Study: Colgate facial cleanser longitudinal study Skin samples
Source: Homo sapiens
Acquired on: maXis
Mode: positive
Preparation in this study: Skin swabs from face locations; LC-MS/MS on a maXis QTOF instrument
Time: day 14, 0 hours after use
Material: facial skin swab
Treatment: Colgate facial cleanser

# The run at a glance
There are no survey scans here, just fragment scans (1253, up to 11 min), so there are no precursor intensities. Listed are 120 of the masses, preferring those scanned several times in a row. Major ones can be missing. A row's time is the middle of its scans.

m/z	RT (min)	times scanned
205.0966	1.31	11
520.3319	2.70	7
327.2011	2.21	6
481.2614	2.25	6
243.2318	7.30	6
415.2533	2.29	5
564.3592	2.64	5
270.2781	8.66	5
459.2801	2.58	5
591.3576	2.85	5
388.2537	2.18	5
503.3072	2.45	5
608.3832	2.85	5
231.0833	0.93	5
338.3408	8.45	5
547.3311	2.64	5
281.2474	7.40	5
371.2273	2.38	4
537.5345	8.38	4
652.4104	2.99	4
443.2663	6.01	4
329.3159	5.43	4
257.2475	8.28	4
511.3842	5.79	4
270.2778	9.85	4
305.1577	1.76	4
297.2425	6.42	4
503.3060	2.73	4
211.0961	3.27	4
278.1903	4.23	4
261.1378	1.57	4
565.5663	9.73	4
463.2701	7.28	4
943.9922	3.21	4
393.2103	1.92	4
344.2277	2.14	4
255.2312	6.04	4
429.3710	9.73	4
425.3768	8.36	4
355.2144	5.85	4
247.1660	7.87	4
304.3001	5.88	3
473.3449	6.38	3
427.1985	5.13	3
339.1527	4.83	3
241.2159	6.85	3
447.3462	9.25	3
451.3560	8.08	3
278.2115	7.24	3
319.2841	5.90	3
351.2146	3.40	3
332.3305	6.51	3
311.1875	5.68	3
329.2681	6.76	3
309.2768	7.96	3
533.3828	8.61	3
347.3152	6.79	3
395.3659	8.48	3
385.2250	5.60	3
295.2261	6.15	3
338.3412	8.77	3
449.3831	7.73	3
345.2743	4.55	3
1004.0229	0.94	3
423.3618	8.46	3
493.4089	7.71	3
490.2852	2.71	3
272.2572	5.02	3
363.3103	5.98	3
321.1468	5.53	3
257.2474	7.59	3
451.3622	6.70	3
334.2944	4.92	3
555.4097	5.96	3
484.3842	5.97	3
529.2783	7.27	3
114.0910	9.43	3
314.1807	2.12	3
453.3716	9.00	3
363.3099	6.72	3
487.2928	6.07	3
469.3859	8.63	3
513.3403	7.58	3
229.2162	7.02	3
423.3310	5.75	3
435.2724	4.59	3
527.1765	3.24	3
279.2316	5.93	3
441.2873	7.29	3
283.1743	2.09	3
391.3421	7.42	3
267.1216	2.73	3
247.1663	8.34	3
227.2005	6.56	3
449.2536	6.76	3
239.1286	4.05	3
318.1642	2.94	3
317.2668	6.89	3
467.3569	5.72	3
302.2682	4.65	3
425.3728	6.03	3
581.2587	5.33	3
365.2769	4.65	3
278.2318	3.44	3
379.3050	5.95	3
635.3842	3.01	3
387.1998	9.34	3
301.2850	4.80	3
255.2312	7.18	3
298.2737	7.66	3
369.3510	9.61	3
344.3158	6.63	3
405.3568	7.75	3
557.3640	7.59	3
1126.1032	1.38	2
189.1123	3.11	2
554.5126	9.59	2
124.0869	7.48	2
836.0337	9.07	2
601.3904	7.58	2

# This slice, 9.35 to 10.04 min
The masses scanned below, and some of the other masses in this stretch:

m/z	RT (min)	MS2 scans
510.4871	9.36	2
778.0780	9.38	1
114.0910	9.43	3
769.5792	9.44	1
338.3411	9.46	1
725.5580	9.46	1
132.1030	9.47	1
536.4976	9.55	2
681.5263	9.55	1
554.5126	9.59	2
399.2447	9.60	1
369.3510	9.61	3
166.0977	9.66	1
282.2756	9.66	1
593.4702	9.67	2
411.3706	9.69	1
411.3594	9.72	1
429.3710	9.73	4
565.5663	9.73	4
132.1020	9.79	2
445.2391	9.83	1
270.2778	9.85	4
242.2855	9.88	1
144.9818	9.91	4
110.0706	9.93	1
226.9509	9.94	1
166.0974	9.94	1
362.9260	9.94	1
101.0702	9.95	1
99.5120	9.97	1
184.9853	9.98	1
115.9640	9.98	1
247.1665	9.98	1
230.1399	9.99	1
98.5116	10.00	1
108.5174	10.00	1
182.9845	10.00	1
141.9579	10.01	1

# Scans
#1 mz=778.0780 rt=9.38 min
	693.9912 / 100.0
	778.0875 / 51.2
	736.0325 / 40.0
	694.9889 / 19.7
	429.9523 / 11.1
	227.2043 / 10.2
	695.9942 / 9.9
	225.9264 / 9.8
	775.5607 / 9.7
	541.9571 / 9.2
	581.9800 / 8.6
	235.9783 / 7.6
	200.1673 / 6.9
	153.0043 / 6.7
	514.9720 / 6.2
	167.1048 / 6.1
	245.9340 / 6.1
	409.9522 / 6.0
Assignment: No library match. Formula: undetermined. Neutral losses: C3H6 to 736.0325.

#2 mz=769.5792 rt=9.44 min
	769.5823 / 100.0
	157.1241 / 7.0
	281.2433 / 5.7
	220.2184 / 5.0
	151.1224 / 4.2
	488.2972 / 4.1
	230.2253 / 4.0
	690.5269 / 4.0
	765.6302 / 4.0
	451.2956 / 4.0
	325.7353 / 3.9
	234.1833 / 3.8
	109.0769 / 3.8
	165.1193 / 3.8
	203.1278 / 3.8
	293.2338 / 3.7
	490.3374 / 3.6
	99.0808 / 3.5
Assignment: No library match. Formula: undetermined. Small ions: 151.1224 C9H15N2+, 109.0769 C6H9N2+.

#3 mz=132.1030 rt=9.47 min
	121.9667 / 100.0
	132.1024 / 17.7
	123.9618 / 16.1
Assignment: Best ion formula, uncertain: C6H14NO2+. Some main peaks are unassigned, so the spectrum may be mixed.

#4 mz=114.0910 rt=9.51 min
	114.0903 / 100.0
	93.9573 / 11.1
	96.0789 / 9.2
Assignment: Ion formula C6H12NO+; adduct and structure open. A better scan would help confirm this.

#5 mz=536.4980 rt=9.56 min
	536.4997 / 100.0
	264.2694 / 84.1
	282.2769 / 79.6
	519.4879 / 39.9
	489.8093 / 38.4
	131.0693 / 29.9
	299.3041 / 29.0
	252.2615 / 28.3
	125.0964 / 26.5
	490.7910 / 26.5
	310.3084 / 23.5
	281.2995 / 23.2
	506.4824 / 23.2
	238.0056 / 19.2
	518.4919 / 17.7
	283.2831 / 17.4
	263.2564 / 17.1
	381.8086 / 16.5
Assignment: Ion formula C34H66NO3+; adduct and structure open. A better scan would help confirm this. Some main peaks are unassigned, so the spectrum may be mixed.

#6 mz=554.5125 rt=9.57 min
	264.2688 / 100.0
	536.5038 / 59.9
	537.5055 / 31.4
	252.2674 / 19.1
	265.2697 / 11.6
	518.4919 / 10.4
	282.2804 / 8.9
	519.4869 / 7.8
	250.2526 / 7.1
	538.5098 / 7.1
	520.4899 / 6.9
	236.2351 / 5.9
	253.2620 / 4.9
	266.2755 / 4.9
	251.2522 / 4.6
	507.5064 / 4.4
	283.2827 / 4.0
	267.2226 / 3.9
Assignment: Likely formula C34H67NO4 ([M+H]+, ion C34H68NO4+). A better scan would help confirm this.
Fragment ions:
- 536.5038 C34H66NO3+ loss of H2O
- 518.4919 C34H64NO2+ loss of 2 H2O
- 282.2804 C18H36NO+
- 264.2688 C18H34N+
- 252.2674 C17H34N+
- 250.2526 C17H32N+
- 236.2351 C16H30N+

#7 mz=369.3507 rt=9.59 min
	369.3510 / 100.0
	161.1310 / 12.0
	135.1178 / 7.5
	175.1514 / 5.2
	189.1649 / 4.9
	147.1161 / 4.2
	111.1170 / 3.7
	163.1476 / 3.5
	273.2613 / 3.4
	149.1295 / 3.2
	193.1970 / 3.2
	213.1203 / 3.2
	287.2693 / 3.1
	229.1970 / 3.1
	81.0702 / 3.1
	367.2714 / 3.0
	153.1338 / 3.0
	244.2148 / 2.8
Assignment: Ion formula C27H45+; adduct and structure open.

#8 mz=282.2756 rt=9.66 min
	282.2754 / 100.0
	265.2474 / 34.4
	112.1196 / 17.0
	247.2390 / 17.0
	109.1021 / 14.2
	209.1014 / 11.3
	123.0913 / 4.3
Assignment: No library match. Formula: undetermined. Neutral losses: H2O + NH3 to 247.2390.

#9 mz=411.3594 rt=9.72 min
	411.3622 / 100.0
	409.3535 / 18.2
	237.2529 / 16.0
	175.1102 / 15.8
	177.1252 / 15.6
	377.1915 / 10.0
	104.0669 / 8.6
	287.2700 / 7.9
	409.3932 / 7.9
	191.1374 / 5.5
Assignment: Best ion formula, uncertain: C29H47O+. A better scan would help confirm this.

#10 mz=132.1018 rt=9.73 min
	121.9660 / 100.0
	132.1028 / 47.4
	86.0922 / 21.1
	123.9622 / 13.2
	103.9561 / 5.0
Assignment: Ion formula C6H14NO2+; adduct and structure open. A better scan would help confirm this. Some main peaks are unassigned, so the spectrum may be mixed.

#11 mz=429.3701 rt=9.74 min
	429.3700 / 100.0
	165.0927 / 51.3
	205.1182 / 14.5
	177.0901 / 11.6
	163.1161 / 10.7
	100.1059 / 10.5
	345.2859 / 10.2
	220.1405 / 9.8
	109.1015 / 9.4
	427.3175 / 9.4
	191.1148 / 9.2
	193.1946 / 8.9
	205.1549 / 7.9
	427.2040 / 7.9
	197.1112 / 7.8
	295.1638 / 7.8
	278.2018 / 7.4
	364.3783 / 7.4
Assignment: Ion formula C29H49O2+; adduct and structure open. A better scan would help confirm this.

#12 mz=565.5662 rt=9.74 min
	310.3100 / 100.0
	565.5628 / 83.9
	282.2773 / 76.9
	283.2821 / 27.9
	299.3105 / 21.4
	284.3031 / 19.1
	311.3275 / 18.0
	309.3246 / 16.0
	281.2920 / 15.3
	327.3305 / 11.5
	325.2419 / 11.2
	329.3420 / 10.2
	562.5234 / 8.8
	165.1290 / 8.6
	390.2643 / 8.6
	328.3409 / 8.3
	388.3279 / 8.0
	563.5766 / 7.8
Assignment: Best ion formula, uncertain: C36H73N2O2+.
Candidates for C36H72N2O2 [M+H]+, with the chance of each:
- N-[2-(hexadecanoylamino)ethyl]octadecanamide, CCCCCCCCCCCCCCCCCC(=O)NCCNC(=O)CCCCCCCCCCCCCCC: 0.33
- N-[4-(hexadecanoylamino)butyl]hexadecanamide, CCCCCCCCCCCCCCCC(=O)NCCCCNC(=O)CCCCCCCCCCCCCCC: 0.09
- none of these: 0.58
Fragment ions:
- 565.5628 C36H73N2O2+ precursor
- 329.3420 C21H45O2+
- 310.3100 C20H40NO+
- 309.3246 C20H41N2+
- 282.2773 C18H36NO+

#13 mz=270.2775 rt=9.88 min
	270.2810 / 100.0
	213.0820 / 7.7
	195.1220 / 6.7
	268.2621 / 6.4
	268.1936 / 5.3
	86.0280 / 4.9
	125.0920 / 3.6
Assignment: Best ion formula, uncertain: C17H36NO+. A better scan would help confirm this.

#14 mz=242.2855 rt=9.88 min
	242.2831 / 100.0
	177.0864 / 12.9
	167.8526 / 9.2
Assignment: Best ion formula, uncertain: C16H36N+. A better scan would help confirm this.

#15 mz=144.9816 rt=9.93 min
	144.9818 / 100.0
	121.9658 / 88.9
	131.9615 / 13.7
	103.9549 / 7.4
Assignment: Reads as inorganic or metal-containing ion.

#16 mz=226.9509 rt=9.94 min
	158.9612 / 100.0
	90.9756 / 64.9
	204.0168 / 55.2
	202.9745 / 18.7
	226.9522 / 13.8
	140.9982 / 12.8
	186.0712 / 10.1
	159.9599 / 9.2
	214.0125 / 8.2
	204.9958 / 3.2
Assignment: Reads as salt cluster ion.

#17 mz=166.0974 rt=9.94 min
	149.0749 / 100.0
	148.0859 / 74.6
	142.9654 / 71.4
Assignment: Likely formula C8H11N3O ([M+H]+, ion C8H12N3O+).

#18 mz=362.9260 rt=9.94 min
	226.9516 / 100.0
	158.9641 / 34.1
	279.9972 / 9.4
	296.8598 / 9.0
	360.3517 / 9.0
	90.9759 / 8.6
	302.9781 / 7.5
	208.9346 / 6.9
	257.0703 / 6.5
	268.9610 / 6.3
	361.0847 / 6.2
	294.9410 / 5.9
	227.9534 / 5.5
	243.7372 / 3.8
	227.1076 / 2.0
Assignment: Reads as salt cluster ion.

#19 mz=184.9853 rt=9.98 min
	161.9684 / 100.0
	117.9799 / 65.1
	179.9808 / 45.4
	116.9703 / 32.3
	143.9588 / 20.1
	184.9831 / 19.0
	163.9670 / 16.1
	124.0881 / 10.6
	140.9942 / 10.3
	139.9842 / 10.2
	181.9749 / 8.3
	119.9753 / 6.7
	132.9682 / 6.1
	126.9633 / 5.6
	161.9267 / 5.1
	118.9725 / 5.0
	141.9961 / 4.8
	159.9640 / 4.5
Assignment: Reads as inorganic or metal-containing ion.

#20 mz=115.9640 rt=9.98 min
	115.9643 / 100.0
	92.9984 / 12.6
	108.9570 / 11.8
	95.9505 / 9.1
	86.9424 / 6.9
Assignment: Reads as inorganic or metal-containing ion. A better scan would help confirm this.

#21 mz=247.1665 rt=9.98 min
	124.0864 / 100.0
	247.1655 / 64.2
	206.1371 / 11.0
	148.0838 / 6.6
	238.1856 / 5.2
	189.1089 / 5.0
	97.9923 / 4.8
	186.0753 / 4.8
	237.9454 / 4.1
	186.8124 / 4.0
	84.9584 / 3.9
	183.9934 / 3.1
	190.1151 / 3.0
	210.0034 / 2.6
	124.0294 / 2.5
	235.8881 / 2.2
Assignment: Ion formula C12H19N6+; adduct and structure open. A better scan would help confirm this.
Fragment ions:
- 247.1655 C12H19N6+ precursor
- 124.0864 C6H10N3+

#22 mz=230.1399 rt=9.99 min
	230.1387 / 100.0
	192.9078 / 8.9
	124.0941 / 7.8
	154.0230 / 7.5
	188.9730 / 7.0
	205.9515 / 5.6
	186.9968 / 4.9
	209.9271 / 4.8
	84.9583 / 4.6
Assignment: Best ion formula, uncertain: C12H16N5+. This ion alone may not settle the call.

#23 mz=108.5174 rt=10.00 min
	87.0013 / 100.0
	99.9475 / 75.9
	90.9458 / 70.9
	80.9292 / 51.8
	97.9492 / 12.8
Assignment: Reads as inorganic or metal-containing ion.

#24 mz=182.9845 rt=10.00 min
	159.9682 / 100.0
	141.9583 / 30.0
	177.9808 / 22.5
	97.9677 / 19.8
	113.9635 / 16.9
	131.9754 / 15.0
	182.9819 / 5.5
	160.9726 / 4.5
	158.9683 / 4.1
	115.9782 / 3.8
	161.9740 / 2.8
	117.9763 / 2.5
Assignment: Reads as inorganic or metal-containing ion.

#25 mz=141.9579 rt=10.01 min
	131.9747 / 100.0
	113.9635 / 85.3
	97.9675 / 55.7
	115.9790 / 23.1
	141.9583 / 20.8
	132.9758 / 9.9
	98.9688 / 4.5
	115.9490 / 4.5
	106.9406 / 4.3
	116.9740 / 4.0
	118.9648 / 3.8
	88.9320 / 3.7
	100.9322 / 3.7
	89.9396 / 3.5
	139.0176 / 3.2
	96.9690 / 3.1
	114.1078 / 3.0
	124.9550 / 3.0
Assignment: Reads as inorganic or metal-containing ion.

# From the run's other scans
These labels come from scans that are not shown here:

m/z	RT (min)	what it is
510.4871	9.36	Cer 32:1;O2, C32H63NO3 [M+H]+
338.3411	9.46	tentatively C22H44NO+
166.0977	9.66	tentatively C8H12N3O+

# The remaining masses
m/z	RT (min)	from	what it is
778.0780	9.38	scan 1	unknown
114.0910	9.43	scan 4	probably C6H12NO+
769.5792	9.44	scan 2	unknown
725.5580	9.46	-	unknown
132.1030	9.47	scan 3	tentatively C6H14NO2+ (the spectrum may be mixed)
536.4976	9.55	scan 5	probably C34H66NO3+ (the spectrum may be mixed)
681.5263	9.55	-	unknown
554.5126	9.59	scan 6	probably C34H67NO4 [M+H]+
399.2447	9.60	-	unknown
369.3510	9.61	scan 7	probably C27H45+
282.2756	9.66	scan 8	unknown
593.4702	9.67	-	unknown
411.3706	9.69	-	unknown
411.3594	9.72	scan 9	tentatively C29H47O+
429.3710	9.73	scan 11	probably C29H49O2+
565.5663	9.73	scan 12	tentatively C36H73N2O2+
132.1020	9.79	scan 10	probably C6H14NO2+ (the spectrum may be mixed)
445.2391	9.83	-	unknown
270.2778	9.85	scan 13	tentatively C17H36NO+
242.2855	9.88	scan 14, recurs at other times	tentatively C16H36N+ (perhaps background, or a peak's tail)
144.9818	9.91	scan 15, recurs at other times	probably an inorganic or metal-containing ion (perhaps background, or a peak's tail)
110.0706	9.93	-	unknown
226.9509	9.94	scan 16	probably a salt cluster ion
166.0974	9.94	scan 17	probably C8H11N3O [M+H]+
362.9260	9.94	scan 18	probably a salt cluster ion
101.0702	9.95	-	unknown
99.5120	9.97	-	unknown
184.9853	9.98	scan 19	probably an inorganic or metal-containing ion
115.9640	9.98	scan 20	probably an inorganic or metal-containing ion
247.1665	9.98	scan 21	probably C12H19N6+
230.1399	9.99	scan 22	tentatively C12H16N5+
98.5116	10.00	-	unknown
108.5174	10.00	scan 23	probably an inorganic or metal-containing ion
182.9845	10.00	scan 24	probably an inorganic or metal-containing ion
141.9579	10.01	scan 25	probably an inorganic or metal-containing ion